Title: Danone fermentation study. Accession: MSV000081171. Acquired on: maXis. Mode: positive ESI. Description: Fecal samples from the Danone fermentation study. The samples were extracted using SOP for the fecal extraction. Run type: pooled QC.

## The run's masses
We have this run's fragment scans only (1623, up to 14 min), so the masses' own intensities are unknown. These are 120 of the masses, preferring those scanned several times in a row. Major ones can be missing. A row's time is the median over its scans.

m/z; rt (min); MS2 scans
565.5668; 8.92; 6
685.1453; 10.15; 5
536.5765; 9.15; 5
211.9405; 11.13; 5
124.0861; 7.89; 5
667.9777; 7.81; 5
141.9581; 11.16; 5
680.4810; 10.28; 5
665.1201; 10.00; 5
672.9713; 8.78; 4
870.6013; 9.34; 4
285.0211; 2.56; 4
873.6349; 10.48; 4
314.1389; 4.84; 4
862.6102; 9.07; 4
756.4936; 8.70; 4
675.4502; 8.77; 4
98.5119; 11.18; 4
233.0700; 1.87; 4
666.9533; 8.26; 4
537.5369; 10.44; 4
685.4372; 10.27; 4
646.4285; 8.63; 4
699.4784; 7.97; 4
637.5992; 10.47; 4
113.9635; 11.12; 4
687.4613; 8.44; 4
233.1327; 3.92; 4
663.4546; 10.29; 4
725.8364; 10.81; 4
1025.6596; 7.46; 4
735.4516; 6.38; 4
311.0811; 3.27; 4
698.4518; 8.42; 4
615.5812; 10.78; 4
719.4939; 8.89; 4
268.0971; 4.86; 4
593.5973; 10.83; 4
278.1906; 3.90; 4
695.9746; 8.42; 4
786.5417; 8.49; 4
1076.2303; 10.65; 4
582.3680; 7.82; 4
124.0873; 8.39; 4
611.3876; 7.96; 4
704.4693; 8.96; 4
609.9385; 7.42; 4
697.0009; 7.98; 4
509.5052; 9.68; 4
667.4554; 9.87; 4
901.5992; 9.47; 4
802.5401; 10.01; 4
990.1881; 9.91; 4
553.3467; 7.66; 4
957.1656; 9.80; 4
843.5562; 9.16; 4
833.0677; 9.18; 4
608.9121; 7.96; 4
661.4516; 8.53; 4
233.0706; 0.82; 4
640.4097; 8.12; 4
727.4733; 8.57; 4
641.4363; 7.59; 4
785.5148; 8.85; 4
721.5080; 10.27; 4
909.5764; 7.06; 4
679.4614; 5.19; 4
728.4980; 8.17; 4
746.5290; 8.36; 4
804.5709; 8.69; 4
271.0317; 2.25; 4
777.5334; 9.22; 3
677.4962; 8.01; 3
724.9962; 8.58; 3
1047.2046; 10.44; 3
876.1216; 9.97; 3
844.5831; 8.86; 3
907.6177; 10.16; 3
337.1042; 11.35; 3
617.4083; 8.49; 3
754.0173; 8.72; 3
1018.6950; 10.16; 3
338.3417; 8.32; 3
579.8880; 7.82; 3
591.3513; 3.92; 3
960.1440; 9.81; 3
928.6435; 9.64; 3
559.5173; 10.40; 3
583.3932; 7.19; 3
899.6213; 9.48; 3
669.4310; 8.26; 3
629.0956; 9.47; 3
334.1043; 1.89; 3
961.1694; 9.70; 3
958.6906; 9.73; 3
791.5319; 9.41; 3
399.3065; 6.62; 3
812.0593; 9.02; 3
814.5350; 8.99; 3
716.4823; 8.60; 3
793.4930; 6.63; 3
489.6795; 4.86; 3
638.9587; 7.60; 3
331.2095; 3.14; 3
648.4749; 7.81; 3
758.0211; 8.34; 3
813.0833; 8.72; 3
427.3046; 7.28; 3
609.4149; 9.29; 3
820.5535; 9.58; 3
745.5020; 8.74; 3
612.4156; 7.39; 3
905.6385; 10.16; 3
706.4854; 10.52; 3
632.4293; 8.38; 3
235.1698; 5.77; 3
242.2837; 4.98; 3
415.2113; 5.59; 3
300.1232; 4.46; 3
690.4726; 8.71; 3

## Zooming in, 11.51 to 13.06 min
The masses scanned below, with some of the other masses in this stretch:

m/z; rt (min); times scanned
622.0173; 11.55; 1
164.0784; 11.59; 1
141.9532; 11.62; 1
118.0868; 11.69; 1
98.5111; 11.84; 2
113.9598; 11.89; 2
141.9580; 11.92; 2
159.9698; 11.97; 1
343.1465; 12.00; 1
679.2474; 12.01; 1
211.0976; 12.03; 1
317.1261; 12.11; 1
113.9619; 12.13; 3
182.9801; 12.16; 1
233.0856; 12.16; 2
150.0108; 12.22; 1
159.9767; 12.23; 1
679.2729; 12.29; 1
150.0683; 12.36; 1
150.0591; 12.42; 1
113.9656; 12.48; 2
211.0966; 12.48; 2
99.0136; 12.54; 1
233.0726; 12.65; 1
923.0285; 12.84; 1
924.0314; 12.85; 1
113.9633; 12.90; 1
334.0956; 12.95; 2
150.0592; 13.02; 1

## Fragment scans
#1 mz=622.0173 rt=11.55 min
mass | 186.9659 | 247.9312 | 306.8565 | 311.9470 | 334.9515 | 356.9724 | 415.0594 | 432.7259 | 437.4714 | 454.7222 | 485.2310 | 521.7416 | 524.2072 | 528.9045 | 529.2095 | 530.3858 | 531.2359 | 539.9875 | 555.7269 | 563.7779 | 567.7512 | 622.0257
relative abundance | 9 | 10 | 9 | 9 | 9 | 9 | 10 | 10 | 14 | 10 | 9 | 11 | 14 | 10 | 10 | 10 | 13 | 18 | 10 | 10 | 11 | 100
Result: Likely inorganic or metal-containing ion. (p = 0.65)

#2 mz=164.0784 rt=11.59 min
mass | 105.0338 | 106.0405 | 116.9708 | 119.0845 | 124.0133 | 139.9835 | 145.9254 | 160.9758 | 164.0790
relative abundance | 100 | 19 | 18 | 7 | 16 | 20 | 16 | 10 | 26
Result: Ion formula probably C10H11O2+. The selected precursor is its M+1 isotope peak. (p = 0.81)

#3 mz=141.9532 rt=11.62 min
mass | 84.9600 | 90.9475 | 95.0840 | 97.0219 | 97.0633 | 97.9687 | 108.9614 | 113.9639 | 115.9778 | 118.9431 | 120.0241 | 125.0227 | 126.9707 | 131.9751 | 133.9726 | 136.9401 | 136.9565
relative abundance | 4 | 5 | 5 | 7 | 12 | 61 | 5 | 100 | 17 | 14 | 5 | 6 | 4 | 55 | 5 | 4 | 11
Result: Likely inorganic or metal-containing ion. (p = 0.80)

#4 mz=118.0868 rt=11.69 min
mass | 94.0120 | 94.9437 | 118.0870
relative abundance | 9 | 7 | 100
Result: Ion formula probably C5H12NO2+. A better scan would help confirm this.

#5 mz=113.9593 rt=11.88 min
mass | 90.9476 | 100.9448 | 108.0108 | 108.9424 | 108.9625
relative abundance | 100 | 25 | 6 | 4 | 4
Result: Likely inorganic or metal-containing ion. (p = 0.80)

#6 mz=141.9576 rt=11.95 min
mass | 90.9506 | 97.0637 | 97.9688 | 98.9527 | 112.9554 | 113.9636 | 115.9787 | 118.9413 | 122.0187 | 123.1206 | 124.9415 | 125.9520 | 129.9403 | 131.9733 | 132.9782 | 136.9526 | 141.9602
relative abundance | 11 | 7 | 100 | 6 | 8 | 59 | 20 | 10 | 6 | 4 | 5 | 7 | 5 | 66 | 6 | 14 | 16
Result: Likely inorganic or metal-containing ion. (p = 0.80)

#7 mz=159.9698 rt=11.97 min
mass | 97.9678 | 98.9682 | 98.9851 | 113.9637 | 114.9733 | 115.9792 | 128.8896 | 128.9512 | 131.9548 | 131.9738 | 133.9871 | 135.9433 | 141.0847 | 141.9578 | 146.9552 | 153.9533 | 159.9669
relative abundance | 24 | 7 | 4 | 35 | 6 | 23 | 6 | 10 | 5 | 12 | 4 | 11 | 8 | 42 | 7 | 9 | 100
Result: Likely inorganic or metal-containing ion. (p = 0.80)

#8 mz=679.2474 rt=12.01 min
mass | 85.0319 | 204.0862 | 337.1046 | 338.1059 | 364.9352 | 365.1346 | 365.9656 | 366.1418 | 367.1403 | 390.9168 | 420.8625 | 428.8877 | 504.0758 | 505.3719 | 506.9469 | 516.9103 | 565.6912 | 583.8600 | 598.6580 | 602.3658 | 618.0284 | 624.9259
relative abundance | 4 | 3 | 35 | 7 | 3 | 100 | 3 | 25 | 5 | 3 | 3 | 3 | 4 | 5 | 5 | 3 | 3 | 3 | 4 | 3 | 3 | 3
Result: Ion formula probably C35H35N8O5S+. A better scan would help confirm this. (p = 0.73).
Candidates for C35H34N8O5S [M+H]+, with the chance of each:
- [C-]#[N+]C(=Cc1cc2c(s1)-c1ccc(N(C)CCOC(=O)NCc3ccc(COc4nc(N)nc5nc[nH]c45)cc3)cc1C2(C)C)C(=O)OC: 0.13
- COC(=O)C(C#N)=Cc1cc2c(s1)-c1ccc(N(C)CCOC(=O)NCc3ccc(COc4nc(N)nc5nc[nH]c45)cc3)cc1C2(C)C: 0.06
- something else: 0.81

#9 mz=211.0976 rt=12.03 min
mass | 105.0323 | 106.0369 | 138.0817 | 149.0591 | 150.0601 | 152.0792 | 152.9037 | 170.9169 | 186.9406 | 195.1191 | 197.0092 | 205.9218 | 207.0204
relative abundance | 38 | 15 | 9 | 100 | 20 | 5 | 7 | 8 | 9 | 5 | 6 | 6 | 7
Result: Tentatively 2-(2-Hydroxyethoxy)ethyl benzoate, O=C(OCCOCCO)c1ccccc1 (C11H14O4, [M+H]+). (p = 0.68). Class: Benzene and substituted derivatives. A better scan would help confirm this.
Peaks:
- 149.0591 = C9H9O2+ (loss of C2H6O2)
Candidates for C11H14O4 [M+H]+, with the chance of each:
- 2-(2-Hydroxyethoxy)ethyl benzoate, O=C(OCCOCCO)c1ccccc1: 0.68
- something else: 0.32

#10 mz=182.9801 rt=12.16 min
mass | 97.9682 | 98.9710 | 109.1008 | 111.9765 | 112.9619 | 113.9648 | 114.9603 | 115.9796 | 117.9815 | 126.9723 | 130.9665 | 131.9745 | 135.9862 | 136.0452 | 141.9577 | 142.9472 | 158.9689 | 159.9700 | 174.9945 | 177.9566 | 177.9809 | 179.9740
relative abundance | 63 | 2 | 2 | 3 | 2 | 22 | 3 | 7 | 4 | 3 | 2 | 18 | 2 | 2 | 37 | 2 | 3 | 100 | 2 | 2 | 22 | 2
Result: Likely inorganic or metal-containing ion. (p = 0.80)

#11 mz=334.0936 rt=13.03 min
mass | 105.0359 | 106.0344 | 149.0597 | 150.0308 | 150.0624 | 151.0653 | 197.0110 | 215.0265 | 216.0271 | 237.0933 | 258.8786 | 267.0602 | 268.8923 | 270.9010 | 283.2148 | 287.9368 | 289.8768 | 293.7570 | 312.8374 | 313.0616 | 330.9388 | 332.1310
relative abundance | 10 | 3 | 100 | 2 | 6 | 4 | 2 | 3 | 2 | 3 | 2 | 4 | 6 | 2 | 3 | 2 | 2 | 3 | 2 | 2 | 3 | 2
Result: Candidate ion formulas, none certain: C17H20NO2S2+, score 0.15. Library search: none.

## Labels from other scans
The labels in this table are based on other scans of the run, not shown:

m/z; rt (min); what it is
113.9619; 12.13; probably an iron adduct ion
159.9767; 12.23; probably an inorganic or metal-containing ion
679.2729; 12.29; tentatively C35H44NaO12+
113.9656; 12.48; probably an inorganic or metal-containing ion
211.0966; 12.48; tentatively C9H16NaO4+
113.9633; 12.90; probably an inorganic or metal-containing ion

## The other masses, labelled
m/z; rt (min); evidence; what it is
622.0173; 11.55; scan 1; probably an inorganic or metal-containing ion
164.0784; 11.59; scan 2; perhaps an isotope peak of C10H11O2+
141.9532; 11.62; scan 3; probably an inorganic or metal-containing ion
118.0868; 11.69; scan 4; tentatively C5H12NO2+
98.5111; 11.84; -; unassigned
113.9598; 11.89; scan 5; probably an inorganic or metal-containing ion
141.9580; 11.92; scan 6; probably an inorganic or metal-containing ion
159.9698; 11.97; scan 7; probably an inorganic or metal-containing ion
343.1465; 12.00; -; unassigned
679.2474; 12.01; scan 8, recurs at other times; tentatively C35H35N8O5S+ (perhaps background, or a peak's tail)
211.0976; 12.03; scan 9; tentatively 2-(2-Hydroxyethoxy)ethyl benzoate, C11H14O4 [M+H]+, usually a lab contaminant
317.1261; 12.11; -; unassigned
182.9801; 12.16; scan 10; probably an inorganic or metal-containing ion
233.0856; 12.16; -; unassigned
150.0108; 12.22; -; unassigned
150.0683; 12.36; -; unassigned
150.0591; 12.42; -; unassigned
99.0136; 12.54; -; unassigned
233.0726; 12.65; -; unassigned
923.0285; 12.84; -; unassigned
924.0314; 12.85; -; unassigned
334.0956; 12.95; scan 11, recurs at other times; unassigned (perhaps background, or a peak's tail)
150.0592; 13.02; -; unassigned